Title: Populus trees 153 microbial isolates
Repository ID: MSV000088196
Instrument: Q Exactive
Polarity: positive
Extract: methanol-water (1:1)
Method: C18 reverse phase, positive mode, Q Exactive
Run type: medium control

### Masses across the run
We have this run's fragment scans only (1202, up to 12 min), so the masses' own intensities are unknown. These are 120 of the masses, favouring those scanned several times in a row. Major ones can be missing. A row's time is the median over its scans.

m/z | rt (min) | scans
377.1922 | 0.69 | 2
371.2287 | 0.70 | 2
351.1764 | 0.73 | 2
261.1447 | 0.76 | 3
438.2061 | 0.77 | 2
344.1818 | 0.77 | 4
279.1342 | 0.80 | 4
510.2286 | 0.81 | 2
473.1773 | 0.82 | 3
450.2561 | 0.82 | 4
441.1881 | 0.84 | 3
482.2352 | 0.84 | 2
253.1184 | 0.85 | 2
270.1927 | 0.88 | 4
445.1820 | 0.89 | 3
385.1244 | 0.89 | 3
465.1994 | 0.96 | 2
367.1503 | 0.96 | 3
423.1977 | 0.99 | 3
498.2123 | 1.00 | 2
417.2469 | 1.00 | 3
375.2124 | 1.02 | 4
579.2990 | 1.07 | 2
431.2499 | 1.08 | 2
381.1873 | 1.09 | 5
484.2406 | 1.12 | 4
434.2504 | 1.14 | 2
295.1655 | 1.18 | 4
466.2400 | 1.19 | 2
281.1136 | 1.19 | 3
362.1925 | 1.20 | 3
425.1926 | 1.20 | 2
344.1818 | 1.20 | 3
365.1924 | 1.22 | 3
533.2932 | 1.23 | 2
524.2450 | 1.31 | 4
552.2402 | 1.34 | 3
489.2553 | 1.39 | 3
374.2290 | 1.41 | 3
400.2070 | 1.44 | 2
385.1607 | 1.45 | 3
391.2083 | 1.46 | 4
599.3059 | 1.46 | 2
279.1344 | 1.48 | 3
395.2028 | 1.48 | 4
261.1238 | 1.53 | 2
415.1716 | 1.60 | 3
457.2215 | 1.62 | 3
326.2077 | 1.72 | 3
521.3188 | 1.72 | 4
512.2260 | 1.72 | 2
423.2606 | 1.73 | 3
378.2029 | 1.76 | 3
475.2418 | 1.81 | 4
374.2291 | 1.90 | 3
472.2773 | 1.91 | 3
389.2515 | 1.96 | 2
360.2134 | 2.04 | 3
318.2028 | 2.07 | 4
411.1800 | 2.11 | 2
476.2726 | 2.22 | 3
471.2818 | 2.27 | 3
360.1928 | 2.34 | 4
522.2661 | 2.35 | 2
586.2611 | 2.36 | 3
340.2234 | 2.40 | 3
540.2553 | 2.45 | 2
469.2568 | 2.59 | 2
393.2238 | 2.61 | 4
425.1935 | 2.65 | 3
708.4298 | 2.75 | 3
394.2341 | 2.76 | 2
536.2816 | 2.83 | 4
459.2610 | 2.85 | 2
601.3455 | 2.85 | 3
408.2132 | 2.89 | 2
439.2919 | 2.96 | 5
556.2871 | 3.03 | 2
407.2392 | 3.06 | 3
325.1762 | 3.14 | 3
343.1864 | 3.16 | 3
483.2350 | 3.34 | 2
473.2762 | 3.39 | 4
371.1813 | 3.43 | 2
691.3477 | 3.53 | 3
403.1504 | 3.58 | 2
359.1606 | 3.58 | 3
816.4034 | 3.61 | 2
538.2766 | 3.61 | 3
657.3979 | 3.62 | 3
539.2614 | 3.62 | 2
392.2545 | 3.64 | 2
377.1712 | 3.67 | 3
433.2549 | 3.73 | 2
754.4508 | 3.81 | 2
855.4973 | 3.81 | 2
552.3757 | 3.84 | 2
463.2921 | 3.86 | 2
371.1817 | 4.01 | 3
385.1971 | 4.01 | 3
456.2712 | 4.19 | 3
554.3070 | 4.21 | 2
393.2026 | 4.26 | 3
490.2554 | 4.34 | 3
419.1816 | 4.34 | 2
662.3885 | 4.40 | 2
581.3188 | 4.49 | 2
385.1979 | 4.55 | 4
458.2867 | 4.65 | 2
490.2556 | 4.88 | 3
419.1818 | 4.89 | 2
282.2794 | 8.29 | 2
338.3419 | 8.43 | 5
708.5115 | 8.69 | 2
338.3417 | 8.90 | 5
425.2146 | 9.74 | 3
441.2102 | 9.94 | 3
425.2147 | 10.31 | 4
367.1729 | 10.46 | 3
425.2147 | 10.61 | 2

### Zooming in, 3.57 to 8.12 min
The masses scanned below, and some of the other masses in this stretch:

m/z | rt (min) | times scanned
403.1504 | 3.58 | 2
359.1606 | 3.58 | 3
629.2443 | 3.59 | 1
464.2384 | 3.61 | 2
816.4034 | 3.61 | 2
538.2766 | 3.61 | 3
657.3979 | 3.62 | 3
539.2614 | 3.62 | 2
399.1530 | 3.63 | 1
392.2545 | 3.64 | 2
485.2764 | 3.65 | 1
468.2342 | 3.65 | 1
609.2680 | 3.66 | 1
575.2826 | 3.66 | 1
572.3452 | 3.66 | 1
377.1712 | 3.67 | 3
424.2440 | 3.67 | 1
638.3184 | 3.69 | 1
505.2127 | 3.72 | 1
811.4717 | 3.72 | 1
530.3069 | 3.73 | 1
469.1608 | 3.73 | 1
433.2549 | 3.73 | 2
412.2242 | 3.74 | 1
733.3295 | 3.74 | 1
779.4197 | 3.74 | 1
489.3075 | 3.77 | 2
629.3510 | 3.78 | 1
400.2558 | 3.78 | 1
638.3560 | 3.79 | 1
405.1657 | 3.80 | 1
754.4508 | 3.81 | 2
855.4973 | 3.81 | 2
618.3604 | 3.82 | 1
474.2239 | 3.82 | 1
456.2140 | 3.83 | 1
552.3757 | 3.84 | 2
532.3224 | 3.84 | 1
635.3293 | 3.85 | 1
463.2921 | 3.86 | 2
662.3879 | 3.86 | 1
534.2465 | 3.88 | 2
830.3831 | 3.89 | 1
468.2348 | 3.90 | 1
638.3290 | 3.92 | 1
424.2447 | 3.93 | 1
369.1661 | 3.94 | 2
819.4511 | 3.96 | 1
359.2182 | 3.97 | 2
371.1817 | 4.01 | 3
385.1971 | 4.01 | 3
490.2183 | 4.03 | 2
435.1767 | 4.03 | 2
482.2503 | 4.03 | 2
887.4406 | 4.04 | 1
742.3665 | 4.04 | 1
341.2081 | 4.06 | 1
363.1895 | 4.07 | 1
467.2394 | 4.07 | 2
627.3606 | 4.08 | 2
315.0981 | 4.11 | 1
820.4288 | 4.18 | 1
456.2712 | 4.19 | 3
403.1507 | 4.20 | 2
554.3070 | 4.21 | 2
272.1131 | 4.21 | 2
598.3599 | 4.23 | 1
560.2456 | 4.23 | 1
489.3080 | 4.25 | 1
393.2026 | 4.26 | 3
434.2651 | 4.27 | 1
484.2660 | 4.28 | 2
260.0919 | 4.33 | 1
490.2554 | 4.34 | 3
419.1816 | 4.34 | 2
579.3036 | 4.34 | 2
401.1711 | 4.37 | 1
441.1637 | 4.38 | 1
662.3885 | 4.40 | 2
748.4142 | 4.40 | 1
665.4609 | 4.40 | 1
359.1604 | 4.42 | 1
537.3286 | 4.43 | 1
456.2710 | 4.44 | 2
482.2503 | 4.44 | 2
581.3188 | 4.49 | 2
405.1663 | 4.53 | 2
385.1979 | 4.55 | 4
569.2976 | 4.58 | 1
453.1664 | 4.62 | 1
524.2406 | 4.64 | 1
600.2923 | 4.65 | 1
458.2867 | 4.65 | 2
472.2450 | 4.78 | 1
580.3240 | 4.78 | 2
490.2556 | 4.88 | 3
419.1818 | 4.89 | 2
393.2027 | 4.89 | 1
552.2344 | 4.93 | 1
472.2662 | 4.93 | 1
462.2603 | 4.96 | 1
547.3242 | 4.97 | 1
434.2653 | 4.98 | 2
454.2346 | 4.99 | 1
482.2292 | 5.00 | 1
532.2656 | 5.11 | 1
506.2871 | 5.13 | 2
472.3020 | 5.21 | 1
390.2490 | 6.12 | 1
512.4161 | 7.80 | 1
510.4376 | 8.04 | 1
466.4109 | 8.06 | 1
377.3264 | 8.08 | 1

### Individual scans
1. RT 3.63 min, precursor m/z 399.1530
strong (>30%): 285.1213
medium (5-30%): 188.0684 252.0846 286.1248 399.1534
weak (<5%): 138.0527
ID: C19H24N2NaO6+; most likely C19H24N2O6 as [M+Na]+. No structure assigned. (p = 0.98).
Peak assignments: 188.0684 C9H11NNaO2+; 252.0846 C10H15NNaO5+; 285.1213 C14H18N2NaO3+; 399.1534 precursor

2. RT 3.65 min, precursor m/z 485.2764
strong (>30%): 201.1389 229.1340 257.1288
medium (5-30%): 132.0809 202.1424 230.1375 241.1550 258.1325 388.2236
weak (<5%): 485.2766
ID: C26H37N4O5+; most likely C26H36N4O5 as [M+H]+. No structure assigned. (p = 0.95).
Peak assignments: 132.0809 C9H10N+; 201.1389 C13H17N2+; 229.1340 C14H17N2O+; 241.1550 C12H21N2O3+; 257.1288 C15H17N2O2+; 388.2236 C21H30N3O4+; 485.2766 precursor

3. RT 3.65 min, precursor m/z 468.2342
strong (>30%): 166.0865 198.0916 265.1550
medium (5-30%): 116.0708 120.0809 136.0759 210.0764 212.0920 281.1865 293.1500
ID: C22H34N3O8+; most likely C22H30N2O8 as [M+NH4]+. No structure assigned. A better scan would help confirm this. (p = 0.89).
Peak assignments: 116.0708 C5H10NO2+; 166.0865 C9H12NO2+; 198.0916 C13H12NO+; 210.0764 C10H12NO4+; 212.0920 C10H14NO4+; 265.1550 C14H21N2O3+; 281.1865 C15H25N2O3+; 293.1500 C15H21N2O4+

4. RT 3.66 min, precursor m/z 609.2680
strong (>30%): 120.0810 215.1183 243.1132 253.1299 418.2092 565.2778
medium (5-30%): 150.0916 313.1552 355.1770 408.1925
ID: Precursor loses CO2 to 565.2778. Low-mass fragments fit 150.0916 C9H12NO+. No formula scored well. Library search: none.

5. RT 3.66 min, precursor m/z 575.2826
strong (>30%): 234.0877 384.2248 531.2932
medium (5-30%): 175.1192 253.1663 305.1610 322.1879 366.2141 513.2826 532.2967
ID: Ion formula probably C27H39N6O8+. This spectrum alone may not be enough to confirm it. (p = 0.64).
Peak assignments: 175.1192 C6H15N4O2+; 234.0877 C11H12N3O3+; 253.1663 C12H21N4O2+; 305.1610 C15H21N4O3+; 322.1879 C15H24N5O3+; 366.2141 C17H28N5O4+; 384.2248 C17H30N5O5+; 513.2826 C26H37N6O5+; 531.2932 C26H39N6O6+
Ranked candidates for C27H38N6O8 [M+H]+: NC(=O)CCC(NC(=O)C1CCCN1C(=O)C1CCCN1C(=O)C(N)Cc1ccccc1)C(=O)NC(CO)C(=O)O: 40%; something else: 60%

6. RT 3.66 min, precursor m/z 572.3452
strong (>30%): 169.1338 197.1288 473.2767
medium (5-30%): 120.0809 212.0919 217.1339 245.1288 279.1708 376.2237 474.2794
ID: [M+H]+ of C30H45N5O6; a weak lead is CC(C)CC(NC(=O)C(Cc1ccccc1)NC(=O)C1CCCN1C(=O)C1CCCN1C(=O)C(N)C(C)C)C(=O)O or something close to it. (p = 0.54).
Peak assignments: 169.1338 C9H17N2O+; 197.1288 C10H17N2O2+; 212.0919 C10H14NO4+; 217.1339 C13H17N2O+; 245.1288 C14H17N2O2+; 279.1708 C15H23N2O3+; 376.2237 C20H30N3O4+; 473.2767 C25H37N4O5+

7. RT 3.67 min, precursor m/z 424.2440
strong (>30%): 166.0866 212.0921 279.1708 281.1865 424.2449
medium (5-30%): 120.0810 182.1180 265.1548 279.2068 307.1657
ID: Ion formula C21H34N3O6+; adduct and structure open. (p = 0.98).
Peak assignments: 166.0866 C9H12NO2+; 182.1180 C10H16NO2+; 212.0921 C10H14NO4+; 265.1548 C14H21N2O3+; 279.1708 C15H23N2O3+; 279.2068 C16H27N2O2+; 281.1865 C15H25N2O3+; 307.1657 C16H23N2O4+; 424.2449 precursor

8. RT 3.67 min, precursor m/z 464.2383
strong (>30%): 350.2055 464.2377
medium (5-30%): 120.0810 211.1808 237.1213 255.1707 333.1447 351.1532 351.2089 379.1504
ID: Ion formula probably C21H35N3NaO7+. A better scan would help confirm this. (p = 0.70).
Peak assignments: 211.1808 C12H23N2O+; 237.1213 C10H18N2NaO3+; 255.1707 C13H23N2O3+; 350.2055 C16H29N3NaO4+; 351.1532 C15H24N2NaO6+; 464.2377 precursor

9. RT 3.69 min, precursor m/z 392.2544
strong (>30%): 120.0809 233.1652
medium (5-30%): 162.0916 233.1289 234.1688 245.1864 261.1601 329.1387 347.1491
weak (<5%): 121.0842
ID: [M+H]+ of C21H33N3O4; a weak lead is Phe-Leu-Leu, CC(C)CC(NC(=O)C(CC(C)C)NC(=O)C(N)Cc1ccccc1)C(=O)O or something close to it. (p = 0.53).
Peak assignments: 162.0916 C10H12NO+; 233.1289 C13H17N2O2+; 233.1652 C14H21N2O+; 245.1864 C12H25N2O3+; 261.1601 C15H21N2O2+
Ranked candidates for C21H33N3O4 [M+H]+: Phe-Leu-Leu, CC(C)CC(NC(=O)C(CC(C)C)NC(=O)C(N)Cc1ccccc1)C(=O)O: 34%; Phe-Leu-Ile, CCC(C)C(NC(=O)C(CC(C)C)NC(=O)C(N)Cc1ccccc1)C(=O)O: 14%; Phe-Ile-Leu, CCC(C)C(NC(=O)C(N)Cc1ccccc1)C(=O)NC(CC(C)C)C(=O)O: 8%; Phe-Ile-Ile, CCC(C)C(NC(=O)C(NC(=O)C(N)Cc1ccccc1)C(C)CC)C(=O)O: 5%; something else: 39%

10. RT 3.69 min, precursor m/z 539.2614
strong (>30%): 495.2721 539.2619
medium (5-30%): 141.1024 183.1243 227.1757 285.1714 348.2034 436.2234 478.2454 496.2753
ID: C27H35N6O6+; most likely C27H34N6O6 as [M+H]+. No structure assigned. (p = 0.91). Likely class: Carboxylic acids and derivatives.
Peak assignments: 141.1024 C7H13N2O+; 183.1243 C8H15N4O+; 227.1757 C12H23N2O2+; 285.1714 C16H21N4O+; 348.2034 C17H26N5O3+; 436.2234 C25H30N3O4+; 478.2454 C26H32N5O4+; 495.2721 C26H35N6O4+; 539.2619 precursor

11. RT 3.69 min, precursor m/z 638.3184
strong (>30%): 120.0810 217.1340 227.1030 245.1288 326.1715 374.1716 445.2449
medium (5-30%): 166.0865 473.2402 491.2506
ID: C33H44N5O8+; most likely C33H43N5O8 as [M+H]+. No structure assigned. (p = 1.00).
Peak assignments: 166.0865 C9H12NO2+; 217.1340 C13H17N2O+; 227.1030 C10H15N2O4+; 245.1288 C14H17N2O2+; 326.1715 C15H24N3O5+; 374.1716 C19H24N3O5+; 445.2449 C23H33N4O5+; 473.2402 C24H33N4O6+; 491.2506 C24H35N4O7+
Ranked candidates for C33H43N5O8 [M+H]+: CC(C)C(NC(=O)C(CCC(=O)O)NC(=O)C1CCCN1C(=O)C(N)Cc1ccccc1)C(=O)NC(Cc1ccccc1)C(=O)O (in silico): 22%; something else: 78%

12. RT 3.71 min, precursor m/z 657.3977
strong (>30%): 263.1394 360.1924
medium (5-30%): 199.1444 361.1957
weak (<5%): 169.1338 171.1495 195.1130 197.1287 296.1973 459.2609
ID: Likely CC(C)C(N)C(=O)NC(C(=O)NC(C(=O)N1CCCC1C(=O)N1CCCC1C(=O)NC(Cc1ccccc1)C(=O)O)C(C)C)C(C)C or a close isomer (C34H52N6O7, [M+H]+). (p = 0.72). Likely class: Polypeptides.
Peak assignments: 197.1287 C10H17N2O2+; 199.1444 C10H19N2O2+; 263.1394 C14H19N2O3+; 360.1924 C19H26N3O4+

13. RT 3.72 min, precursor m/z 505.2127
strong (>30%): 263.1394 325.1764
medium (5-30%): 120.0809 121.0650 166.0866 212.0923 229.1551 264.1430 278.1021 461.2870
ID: C24H33N4O6S+; most likely C24H32N4O6S as [M+H]+. No structure assigned. (p = 0.86).
Peak assignments: 121.0650 C8H9O+; 166.0866 C9H12NO2+; 212.0923 C10H14NO4+; 229.1551 C11H21N2O3+; 263.1394 C14H19N2O3+; 278.1021 C14H16NO5+; 325.1764 C16H25N2O5+
Ranked candidates for C24H32N4O6S [M+H]+: CSCCC(NC(=O)C1CCC(=O)N1)C(=O)N1CCCC1C(=O)NC(Cc1ccccc1)C(=O)O (in silico): 10%; something else: 90%

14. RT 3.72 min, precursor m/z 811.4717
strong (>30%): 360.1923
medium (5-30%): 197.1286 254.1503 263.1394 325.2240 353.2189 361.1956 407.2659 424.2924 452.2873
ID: Ion formula probably C41H63N8O9+. (p = 0.76).
Peak assignments: 197.1286 C10H17N2O2+; 254.1503 C12H20N3O3+; 263.1394 C14H19N2O3+; 325.2240 C16H29N4O3+

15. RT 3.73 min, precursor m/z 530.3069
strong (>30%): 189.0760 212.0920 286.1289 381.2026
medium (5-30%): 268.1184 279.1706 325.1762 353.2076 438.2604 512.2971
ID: C25H44N3O9+; most likely C25H43N3O9 as [M+H]+. No structure assigned. (p = 0.97).
Peak assignments: 189.0760 C8H13O5+; 212.0920 C10H14NO4+; 268.1184 C13H18NO5+; 279.1706 C15H23N2O3+; 286.1289 C13H20NO6+; 325.1762 C16H25N2O5+; 353.2076 C18H29N2O5+; 381.2026 C19H29N2O6+; 438.2604 C22H36N3O6+; 512.2971 C25H42N3O8+

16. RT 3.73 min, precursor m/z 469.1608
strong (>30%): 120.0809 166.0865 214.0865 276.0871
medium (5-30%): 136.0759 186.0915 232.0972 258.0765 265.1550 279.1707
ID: Candidate ion formulas, none certain: C24H25N2O8+ 0.62. Under C24H25N2O8+: fragments: 276.0871 C14H14NO5+, 258.0765 C14H12NO4+, 232.0972 C13H14NO3+, 214.0865 C13H12NO2+, 186.0915 C12H12NO+, 166.0865 C9H12NO2+. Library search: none.

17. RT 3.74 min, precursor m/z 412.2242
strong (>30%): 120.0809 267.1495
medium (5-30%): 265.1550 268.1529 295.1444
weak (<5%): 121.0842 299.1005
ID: Likely Phe-Phe-Val, CC(C)C(NC(=O)C(Cc1ccccc1)NC(=O)C(N)Cc1ccccc1)C(=O)O or a close isomer (C23H29N3O4, [M+H]+). (p = 0.73).
Peak assignments: 265.1550 C14H21N2O3+; 267.1495 C17H19N2O+; 295.1444 C18H19N2O2+

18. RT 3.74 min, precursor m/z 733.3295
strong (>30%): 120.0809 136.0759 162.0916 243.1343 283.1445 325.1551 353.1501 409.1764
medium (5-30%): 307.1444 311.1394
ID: Ion formula probably C36H45N8O9+. Another ion of the same compound would help confirm this. (p = 0.63).
Peak assignments: 162.0916 C10H12NO+; 243.1343 C11H19N2O4+; 283.1445 C17H19N2O2+; 307.1444 C19H19N2O2+; 311.1394 C18H19N2O3+; 325.1551 C19H21N2O3+

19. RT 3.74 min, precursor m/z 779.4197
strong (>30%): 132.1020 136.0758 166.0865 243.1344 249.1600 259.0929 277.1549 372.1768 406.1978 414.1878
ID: C37H59N6O12+; most likely C37H58N6O12 as [M+H]+. No structure assigned. (p = 0.92).
Peak assignments: 132.1020 C6H14NO2+; 166.0865 C9H12NO2+; 243.1344 C11H19N2O4+; 249.1600 C14H21N2O2+; 259.0929 C10H15N2O6+; 277.1549 C15H21N2O3+; 372.1768 C16H26N3O7+; 406.1978 C20H28N3O6+; 414.1878 C18H28N3O8+

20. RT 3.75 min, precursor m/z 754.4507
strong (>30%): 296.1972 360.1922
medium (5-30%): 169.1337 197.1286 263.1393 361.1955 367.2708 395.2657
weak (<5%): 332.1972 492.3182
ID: C39H60N7O8+; most likely C39H59N7O8 as [M+H]+. No structure assigned. (p = 0.88).
Peak assignments: 169.1337 C9H17N2O+; 197.1286 C10H17N2O2+; 263.1393 C14H19N2O3+; 296.1972 C15H26N3O3+; 332.1972 C18H26N3O3+
Ranked candidates for C39H59N7O8 [M+H]+: CC(C)C(N)C(=O)N1CCCC1C(=O)NC(C(=O)NC(C(=O)N1CCCC1C(=O)N1CCCC1C(=O)NC(Cc1ccccc1)C(=O)O)C(C)C)C(C)C (in silico): 12%; something else: 88%

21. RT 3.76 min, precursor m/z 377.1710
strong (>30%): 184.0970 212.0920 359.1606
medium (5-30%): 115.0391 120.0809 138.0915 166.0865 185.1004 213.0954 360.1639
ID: Appears at about the same time as scan 1, and together they fit one molecule, C19H24N2O6, as [M+Na]+ there and [M+H]+ here. The ion is then C19H25N2O6+.
Peak assignments: 115.0391 C5H7O3+; 138.0915 C8H12NO+; 166.0865 C9H12NO2+; 184.0970 C9H14NO3+; 212.0920 C10H14NO4+; 359.1606 C19H23N2O5+
Ranked candidates for C19H24N2O6 [M+H]+: O=C(O)CCCC(=O)N1CCCC1C(=O)NC(Cc1ccccc1)C(=O)O (in silico): 16%; something else: 84%

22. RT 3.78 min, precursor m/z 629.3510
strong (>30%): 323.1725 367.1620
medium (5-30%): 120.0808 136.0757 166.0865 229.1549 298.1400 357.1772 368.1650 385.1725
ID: Ion formula probably C28H49N6O10+. (p = 0.65).
Peak assignments: 166.0865 C9H12NO2+; 229.1549 C11H21N2O3+; 298.1400 C13H20N3O5+; 323.1725 C15H23N4O4+; 367.1620 C16H23N4O6+; 385.1725 C16H25N4O7+

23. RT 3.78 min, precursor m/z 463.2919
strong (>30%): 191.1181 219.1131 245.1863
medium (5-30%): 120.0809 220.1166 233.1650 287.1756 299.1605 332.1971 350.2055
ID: C24H39N4O5+; most likely C24H38N4O5 as [M+H]+. No structure assigned. (p = 1.00).
Peak assignments: 191.1181 C11H15N2O+; 219.1131 C12H15N2O2+; 233.1650 C14H21N2O+; 245.1863 C12H25N2O3+; 287.1756 C17H23N2O2+; 299.1605 C14H23N2O5+; 332.1971 C18H26N3O3+
Ranked candidates for C24H38N4O5 [M+H]+: CC(C)CC(NC(=O)C(CC(C)C)NC(=O)C(Cc1ccccc1)NC(=O)C(C)N)C(=O)O (in silico): 9%; CCC(C)C(NC(=O)C(CC(C)C)NC(=O)C(Cc1ccccc1)NC(=O)C(C)N)C(=O)O (in silico): 3%; something else: 88%

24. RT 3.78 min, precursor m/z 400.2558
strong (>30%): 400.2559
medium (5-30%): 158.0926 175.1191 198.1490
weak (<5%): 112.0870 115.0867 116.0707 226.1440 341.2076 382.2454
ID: C18H34N5O5+; most likely C18H33N5O5 as [M+H]+. No structure assigned. (p = 0.97).
Peak assignments: 112.0870 C5H10N3+; 115.0867 C5H11N2O+; 116.0707 C5H10NO2+; 158.0926 C6H12N3O2+; 175.1191 C6H15N4O2+; 198.1490 C11H20NO2+; 226.1440 C12H20NO3+; 341.2076 C17H29N2O5+; 382.2454 C18H32N5O4+; 400.2559 precursor

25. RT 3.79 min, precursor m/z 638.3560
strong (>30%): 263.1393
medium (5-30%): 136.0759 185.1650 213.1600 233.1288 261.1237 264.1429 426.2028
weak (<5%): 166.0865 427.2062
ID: C34H48N5O7+; most likely C34H47N5O7 as [M+H]+. No structure assigned. (p = 0.92). Likely class: Polypeptides.
Peak assignments: 185.1650 C10H21N2O+; 213.1600 C11H21N2O2+; 233.1288 C13H17N2O2+; 261.1237 C14H17N2O3+; 263.1393 C14H19N2O3+; 426.2028 C23H28N3O5+

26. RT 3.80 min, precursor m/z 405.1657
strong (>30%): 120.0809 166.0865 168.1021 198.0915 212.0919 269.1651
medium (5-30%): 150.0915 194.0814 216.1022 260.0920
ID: C20H25N2O7+; most likely C20H24N2O7 as [M+H]+. No structure assigned. (p = 0.87).
Peak assignments: 150.0915 C9H12NO+; 166.0865 C9H12NO2+; 168.1021 C9H14NO2+; 194.0814 C10H12NO3+; 198.0915 C13H12NO+; 212.0919 C10H14NO4+; 216.1022 C13H14NO2+; 260.0920 C14H14NO4+; 269.1651 C17H21N2O+

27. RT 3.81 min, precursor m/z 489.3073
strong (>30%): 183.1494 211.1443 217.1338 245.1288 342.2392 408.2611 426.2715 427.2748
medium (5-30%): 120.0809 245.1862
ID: C26H41N4O5+; most likely C26H40N4O5 as [M+H]+. No structure assigned. (p = 1.00).
Peak assignments: 183.1494 C10H19N2O+; 211.1443 C11H19N2O2+; 217.1338 C13H17N2O+; 245.1288 C14H17N2O2+; 245.1862 C12H25N2O3+; 342.2392 C17H32N3O4+; 408.2611 C22H36N2O5+•

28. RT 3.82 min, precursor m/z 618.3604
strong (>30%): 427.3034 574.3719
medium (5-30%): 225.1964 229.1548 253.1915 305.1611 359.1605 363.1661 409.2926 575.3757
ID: Ion formula probably C30H48N7O7+. (p = 0.82).
Peak assignments: 225.1964 C13H25N2O+; 229.1548 C11H21N2O3+; 253.1915 C14H25N2O2+; 305.1611 C15H21N4O3+; 359.1605 C19H23N2O5+; 363.1661 C17H23N4O5+; 427.3034 C20H39N6O4+; 574.3719 C29H48N7O5+

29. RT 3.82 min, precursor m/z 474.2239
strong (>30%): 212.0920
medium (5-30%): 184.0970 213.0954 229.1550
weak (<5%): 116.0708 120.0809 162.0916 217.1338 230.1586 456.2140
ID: Candidate ion formulas, none certain: C24H32N3O7+ 0.74. Top candidate: [M+H]+ of C24H31N3O7. Under C24H32N3O7+: fragment formulas: 456.2140 C24H30N3O6+, 229.1550 C11H21N2O3+, 212.0920 C10H14NO4+, 184.0970 C9H14NO3+, 162.0916 C10H12NO+, 116.0708 C5H10NO2+. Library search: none.

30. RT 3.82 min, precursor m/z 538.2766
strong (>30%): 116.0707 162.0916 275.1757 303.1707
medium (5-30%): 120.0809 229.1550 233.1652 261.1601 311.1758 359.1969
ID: C26H40N3O9+; most likely C26H39N3O9 as [M+H]+. No structure assigned. (p = 0.97).
Peak assignments: 116.0707 C5H10NO2+; 162.0916 C10H12NO+; 229.1550 C11H21N2O3+; 233.1652 C14H21N2O+; 261.1601 C15H21N2O2+; 275.1757 C16H23N2O2+; 303.1707 C17H23N2O3+; 311.1758 C19H23N2O2+; 359.1969 C20H27N2O4+

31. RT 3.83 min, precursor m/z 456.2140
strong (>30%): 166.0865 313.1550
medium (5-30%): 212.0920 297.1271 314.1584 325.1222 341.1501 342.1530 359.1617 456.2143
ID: C19H35N3NaO6S+; most likely C19H35N3O6S as [M+Na]+. No structure assigned. Another ion of the same compound would help confirm this. (p = 0.86).
Peak assignments: 166.0865 C9H12NO2+; 212.0920 C10H14NO4+; 297.1271 C14H21N2O3S+; 313.1550 C13H26N2NaO3S+; 341.1501 C14H26N2NaO4S+; 359.1617 C14H28N2NaO5S+; 456.2143 precursor

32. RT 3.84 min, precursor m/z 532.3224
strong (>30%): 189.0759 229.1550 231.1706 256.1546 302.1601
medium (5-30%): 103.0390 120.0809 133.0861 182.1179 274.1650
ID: C25H46N3O9+; most likely C25H45N3O9 as [M+H]+. No structure assigned. (p = 0.94). Likely class: Carboxylic acids and derivatives.
Peak assignments: 103.0390 C4H7O3+; 133.0861 C6H13O3+; 182.1179 C10H16NO2+; 189.0759 C8H13O5+; 229.1550 C11H21N2O3+; 231.1706 C11H23N2O3+; 256.1546 C13H22NO4+; 274.1650 C13H24NO5+; 302.1601 C14H24NO6+

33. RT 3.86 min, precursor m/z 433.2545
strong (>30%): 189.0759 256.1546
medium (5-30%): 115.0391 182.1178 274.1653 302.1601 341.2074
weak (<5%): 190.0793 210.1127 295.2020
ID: C20H37N2O8+; most likely C20H36N2O8 as [M+H]+. No structure assigned. (p = 0.92).
Peak assignments: 115.0391 C5H7O3+; 182.1178 C10H16NO2+; 189.0759 C8H13O5+; 256.1546 C13H22NO4+; 274.1653 C13H24NO5+; 295.2020 C16H27N2O3+; 302.1601 C14H24NO6+; 341.2074 C17H29N2O5+

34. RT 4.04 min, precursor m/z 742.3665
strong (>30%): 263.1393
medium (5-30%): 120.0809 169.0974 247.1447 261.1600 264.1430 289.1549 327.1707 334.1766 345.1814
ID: Low-mass fragments fit 169.0974 C8H13N2O2+. Candidate ion formulas, none certain: C37H52N5O11+ 0.09. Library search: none.

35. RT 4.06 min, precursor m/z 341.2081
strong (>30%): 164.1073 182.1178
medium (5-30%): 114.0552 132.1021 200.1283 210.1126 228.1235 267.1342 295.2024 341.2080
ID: C17H29N2O5+; most likely C17H28N2O5 as [M+H]+. No structure assigned. (p = 0.97). Likely class: Carboxylic acids and derivatives.
Peak assignments: 114.0552 C5H8NO2+; 132.1021 C6H14NO2+; 164.1073 C10H14NO+; 182.1178 C10H16NO2+; 200.1283 C10H18NO3+; 210.1126 C11H16NO3+; 228.1235 C11H18NO4+; 267.1342 C13H19N2O4+; 295.2024 C16H27N2O3+; 341.2080 precursor

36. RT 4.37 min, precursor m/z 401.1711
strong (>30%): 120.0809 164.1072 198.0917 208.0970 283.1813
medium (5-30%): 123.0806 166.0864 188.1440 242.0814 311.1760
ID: C21H25N2O6+; most likely C21H24N2O6 as [M+H]+. No structure assigned. (p = 0.77).
Peak assignments: 123.0806 C8H11O+; 164.1072 C10H14NO+; 166.0864 C9H12NO2+; 188.1440 C13H18N+; 198.0917 C13H12NO+; 208.0970 C11H14NO3+; 242.0814 C14H12NO3+; 283.1813 C18H23N2O+; 311.1760 C19H23N2O2+

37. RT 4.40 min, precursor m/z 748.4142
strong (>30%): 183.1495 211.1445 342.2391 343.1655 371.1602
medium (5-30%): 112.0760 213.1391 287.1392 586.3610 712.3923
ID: Precursor loses 2 H2O to 712.3923, C6H10O5 to 586.3610. Low-mass fragments fit 112.0760 C6H10NO+. No formula scored well. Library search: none.

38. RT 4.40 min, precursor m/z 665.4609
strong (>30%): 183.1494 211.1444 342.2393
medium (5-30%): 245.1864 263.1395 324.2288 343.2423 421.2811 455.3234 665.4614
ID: C34H61N6O7+; most likely C34H60N6O7 as [M+H]+. No structure assigned. (p = 0.78).
Peak assignments: 183.1494 C10H19N2O+; 211.1444 C11H19N2O2+; 245.1864 C12H25N2O3+; 263.1395 C14H19N2O3+; 324.2288 C17H30N3O3+; 342.2393 C17H32N3O4+; 421.2811 C22H37N4O4+; 455.3234 C23H43N4O5+; 665.4614 precursor

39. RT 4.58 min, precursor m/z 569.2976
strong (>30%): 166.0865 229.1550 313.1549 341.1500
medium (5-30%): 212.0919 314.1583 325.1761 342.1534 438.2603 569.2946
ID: Candidate ion formulas, none certain: C30H41N4O7+ 0.15. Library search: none.

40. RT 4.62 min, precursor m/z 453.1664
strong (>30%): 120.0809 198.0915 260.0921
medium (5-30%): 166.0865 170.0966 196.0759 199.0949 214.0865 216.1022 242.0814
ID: C24H25N2O7+; most likely C24H24N2O7 as [M+H]+. No structure assigned. (p = 0.95).
Peak assignments: 166.0865 C9H12NO2+; 170.0966 C12H12N+; 196.0759 C13H10NO+; 198.0915 C13H12NO+; 214.0865 C13H12NO2+; 216.1022 C13H14NO2+; 242.0814 C14H12NO3+; 260.0921 C14H14NO4+

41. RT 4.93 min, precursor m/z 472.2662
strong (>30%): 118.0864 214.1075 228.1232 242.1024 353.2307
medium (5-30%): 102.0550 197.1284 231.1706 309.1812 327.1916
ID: Low-mass fragments fit 118.0864 C5H12NO2+, 102.0550 C4H8NO2+. Candidate ion formulas, none certain: C22H38N3O8+ 0.11. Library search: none.

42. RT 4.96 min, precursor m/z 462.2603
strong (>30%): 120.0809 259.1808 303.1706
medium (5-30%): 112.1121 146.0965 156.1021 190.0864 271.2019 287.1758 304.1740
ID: C24H36N3O6+; most likely C24H35N3O6 as [M+H]+. No structure assigned. (p = 0.87). Likely class: Carboxylic acids and derivatives.
Peak assignments: 112.1121 C7H14N+; 146.0965 C10H12N+; 156.1021 C8H14NO2+; 190.0864 C11H12NO2+; 259.1808 C16H23N2O+; 271.2019 C14H27N2O3+; 287.1758 C17H23N2O2+; 303.1706 C17H23N2O3+

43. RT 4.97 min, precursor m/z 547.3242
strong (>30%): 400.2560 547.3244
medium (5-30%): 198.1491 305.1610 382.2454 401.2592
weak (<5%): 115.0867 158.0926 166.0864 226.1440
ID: C27H43N6O6+; most likely C27H42N6O6 as [M+H]+. No structure assigned. (p = 0.80).
Peak assignments: 115.0867 C5H11N2O+; 158.0926 C6H12N3O2+; 166.0864 C9H12NO2+; 198.1491 C11H20NO2+; 226.1440 C12H20NO3+; 305.1610 C15H21N4O3+; 382.2454 C18H32N5O4+; 400.2560 C18H34N5O5+; 547.3244 precursor

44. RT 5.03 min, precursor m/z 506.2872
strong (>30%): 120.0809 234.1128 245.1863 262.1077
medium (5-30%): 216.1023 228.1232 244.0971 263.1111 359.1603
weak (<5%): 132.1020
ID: C26H40N3O7+; most likely C26H39N3O7 as [M+H]+. No structure assigned. (p = 0.91).
Peak assignments: 132.1020 C6H14NO2+; 216.1023 C13H14NO2+; 228.1232 C11H18NO4+; 234.1128 C13H16NO3+; 244.0971 C14H14NO3+; 245.1863 C12H25N2O3+; 262.1077 C14H16NO4+; 359.1603 C19H23N2O5+

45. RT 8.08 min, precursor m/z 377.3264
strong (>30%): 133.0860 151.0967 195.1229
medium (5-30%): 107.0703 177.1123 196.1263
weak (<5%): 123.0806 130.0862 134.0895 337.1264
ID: C21H45O5+; most likely C21H44O5 as [M+H]+. No structure assigned. (p = 0.97). Likely class: Organooxygen compounds.
Peak assignments: 107.0703 C4H11O3+; 123.0806 C8H11O+; 151.0967 C6H15O4+; 195.1229 C8H19O5+
Ranked candidates for C21H44O5 [M+H]+: 2-[2-[2-(2-tridecoxyethoxy)ethoxy]ethoxy]ethanol, CCCCCCCCCCCCCOCCOCCOCCOCCO: 45%; 2-[2-[2-[2-(11-methyldodecoxy)ethoxy]ethoxy]ethoxy]ethanol, CC(C)CCCCCCCCCCOCCOCCOCCOCCO: 6%; something else: 49%

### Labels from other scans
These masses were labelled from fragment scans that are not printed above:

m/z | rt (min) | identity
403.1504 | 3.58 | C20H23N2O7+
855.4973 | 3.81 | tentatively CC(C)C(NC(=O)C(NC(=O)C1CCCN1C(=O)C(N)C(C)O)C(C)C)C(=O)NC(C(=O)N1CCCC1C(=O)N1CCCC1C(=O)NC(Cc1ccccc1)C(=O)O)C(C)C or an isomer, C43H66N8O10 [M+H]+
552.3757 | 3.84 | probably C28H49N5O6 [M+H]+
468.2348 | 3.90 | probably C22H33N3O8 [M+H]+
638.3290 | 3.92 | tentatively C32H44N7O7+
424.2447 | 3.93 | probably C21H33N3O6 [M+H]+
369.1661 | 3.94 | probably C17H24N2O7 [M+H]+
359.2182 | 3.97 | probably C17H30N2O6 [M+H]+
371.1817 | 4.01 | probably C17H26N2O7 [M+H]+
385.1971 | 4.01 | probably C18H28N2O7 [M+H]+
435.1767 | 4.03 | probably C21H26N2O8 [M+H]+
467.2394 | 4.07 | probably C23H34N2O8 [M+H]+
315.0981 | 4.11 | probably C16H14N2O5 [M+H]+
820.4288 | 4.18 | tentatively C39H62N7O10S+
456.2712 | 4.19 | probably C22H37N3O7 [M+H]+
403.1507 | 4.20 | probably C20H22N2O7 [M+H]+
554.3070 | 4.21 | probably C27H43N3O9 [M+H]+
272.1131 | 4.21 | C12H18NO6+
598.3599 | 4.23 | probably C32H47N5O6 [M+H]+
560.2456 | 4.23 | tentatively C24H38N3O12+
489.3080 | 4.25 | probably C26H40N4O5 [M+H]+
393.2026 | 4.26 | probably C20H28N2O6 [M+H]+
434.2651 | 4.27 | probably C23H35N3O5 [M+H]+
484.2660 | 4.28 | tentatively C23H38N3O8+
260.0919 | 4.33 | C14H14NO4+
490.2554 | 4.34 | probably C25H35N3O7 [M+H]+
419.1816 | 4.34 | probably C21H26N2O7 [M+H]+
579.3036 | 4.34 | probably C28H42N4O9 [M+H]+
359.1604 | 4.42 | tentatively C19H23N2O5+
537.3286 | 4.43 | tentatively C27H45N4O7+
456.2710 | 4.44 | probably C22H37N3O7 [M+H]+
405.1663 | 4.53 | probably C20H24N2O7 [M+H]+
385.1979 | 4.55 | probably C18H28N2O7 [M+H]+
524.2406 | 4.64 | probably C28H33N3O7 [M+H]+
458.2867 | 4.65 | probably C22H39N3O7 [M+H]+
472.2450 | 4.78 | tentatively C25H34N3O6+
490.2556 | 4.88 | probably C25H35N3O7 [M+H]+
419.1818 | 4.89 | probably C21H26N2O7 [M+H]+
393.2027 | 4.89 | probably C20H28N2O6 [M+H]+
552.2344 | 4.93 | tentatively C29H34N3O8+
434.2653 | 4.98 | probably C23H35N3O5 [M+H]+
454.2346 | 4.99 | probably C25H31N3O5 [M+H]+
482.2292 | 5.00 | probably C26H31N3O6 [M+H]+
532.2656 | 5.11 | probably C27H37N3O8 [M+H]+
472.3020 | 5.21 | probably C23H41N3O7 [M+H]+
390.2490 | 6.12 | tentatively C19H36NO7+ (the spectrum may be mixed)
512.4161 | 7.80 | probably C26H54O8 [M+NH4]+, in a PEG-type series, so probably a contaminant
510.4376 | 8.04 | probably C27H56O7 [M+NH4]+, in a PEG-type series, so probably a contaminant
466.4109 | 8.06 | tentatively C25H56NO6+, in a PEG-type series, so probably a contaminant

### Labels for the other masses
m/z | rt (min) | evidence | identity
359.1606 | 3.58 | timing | probably [M+H-H2O]+ of the molecule that gives 377.1712 (C19H24N2O6)
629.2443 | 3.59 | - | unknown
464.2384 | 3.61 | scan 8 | tentatively C21H35N3NaO7+
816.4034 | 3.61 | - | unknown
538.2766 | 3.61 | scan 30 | probably C26H39N3O9 [M+H]+
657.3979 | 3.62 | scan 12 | likely CC(C)C(N)C(=O)NC(C(=O)NC(C(=O)N1CCCC1C(=O)N1CCCC1C(=O)NC(Cc1ccccc1)C(=O)O)C(C)C)C(C)C or an isomer, C34H52N6O7 [M+H]+
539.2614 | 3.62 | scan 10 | probably C27H34N6O6 [M+H]+
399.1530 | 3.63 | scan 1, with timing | probably [M+Na]+ of the molecule that gives 377.1712 (C19H24N2O6)
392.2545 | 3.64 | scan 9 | tentatively Phe-Leu-Leu or an isomer, C21H33N3O4 [M+H]+
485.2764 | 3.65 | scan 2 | probably C26H36N4O5 [M+H]+
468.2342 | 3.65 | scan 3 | probably C22H30N2O8 [M+NH4]+
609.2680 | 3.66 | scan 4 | unknown
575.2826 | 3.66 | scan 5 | tentatively C27H39N6O8+
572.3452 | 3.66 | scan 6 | tentatively CC(C)CC(NC(=O)C(Cc1ccccc1)NC(=O)C1CCCN1C(=O)C1CCCN1C(=O)C(N)C(C)C)C(=O)O or an isomer, C30H45N5O6 [M+H]+
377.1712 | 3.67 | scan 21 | probably C19H24N2O6 [M+H]+
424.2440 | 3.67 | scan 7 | C21H34N3O6+
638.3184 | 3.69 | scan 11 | probably C33H43N5O8 [M+H]+
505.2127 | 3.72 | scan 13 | probably C24H32N4O6S [M+H]+
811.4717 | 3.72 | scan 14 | tentatively C41H63N8O9+
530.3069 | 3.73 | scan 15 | probably C25H43N3O9 [M+H]+
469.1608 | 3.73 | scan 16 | unknown
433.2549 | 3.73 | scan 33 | probably C20H36N2O8 [M+H]+
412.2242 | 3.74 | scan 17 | likely Phe-Phe-Val or an isomer, C23H29N3O4 [M+H]+
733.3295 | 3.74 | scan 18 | tentatively C36H45N8O9+
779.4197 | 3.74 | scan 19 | probably C37H58N6O12 [M+H]+
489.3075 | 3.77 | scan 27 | probably C26H40N4O5 [M+H]+
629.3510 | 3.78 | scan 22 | tentatively C28H49N6O10+
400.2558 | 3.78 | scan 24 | probably C18H33N5O5 [M+H]+
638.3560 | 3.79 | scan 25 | probably C34H47N5O7 [M+H]+
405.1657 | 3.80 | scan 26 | probably C20H24N2O7 [M+H]+
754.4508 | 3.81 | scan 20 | probably C39H59N7O8 [M+H]+
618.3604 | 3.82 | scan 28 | tentatively C30H48N7O7+
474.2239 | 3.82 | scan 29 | unknown
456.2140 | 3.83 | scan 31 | probably C19H35N3O6S [M+Na]+
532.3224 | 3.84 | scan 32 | probably C25H45N3O9 [M+H]+
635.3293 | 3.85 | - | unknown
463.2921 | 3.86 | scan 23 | probably C24H38N4O5 [M+H]+
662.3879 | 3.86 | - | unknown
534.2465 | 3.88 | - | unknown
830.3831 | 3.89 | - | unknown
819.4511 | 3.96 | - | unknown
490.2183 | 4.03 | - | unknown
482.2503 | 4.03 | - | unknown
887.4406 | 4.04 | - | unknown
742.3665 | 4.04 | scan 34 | unknown
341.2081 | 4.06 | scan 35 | probably C17H28N2O5 [M+H]+
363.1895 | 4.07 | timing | probably [M+Na]+ of the molecule that gives 341.2081 (C17H28N2O5)
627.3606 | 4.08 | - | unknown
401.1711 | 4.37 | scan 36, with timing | probably [M+H-H2O]+ of the molecule that gives 419.1816 (C21H26N2O7)
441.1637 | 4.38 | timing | probably [M+Na]+ of the molecule that gives 419.1816 (C21H26N2O7)
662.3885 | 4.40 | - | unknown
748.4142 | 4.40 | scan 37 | unknown
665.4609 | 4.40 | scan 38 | probably C34H60N6O7 [M+H]+
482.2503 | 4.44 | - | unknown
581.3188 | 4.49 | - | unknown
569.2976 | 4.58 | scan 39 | unknown
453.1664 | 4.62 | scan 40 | probably C24H24N2O7 [M+H]+
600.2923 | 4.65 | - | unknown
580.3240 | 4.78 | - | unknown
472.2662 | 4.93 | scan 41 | unknown
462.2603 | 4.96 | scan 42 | probably C24H35N3O6 [M+H]+
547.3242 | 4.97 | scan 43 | probably C27H42N6O6 [M+H]+
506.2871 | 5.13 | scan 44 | probably C26H39N3O7 [M+H]+
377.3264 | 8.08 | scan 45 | probably C21H44O5 [M+H]+

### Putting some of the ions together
- At 3.67 min, 3 masses probably come from one molecule, C19H24N2O6: 377.1712 [M+H]+, 399.1530 [M+Na]+ and 359.1606 [M+H-H2O]+.
- At 4.06 min, 2 masses probably come from one molecule, C17H28N2O5: 341.2081 [M+H]+ and 363.1895 [M+Na]+.
- At 4.34 min, 3 masses probably come from one molecule, C21H26N2O7: 419.1816 [M+H]+, 441.1637 [M+Na]+ and 401.1711 [M+H-H2O]+.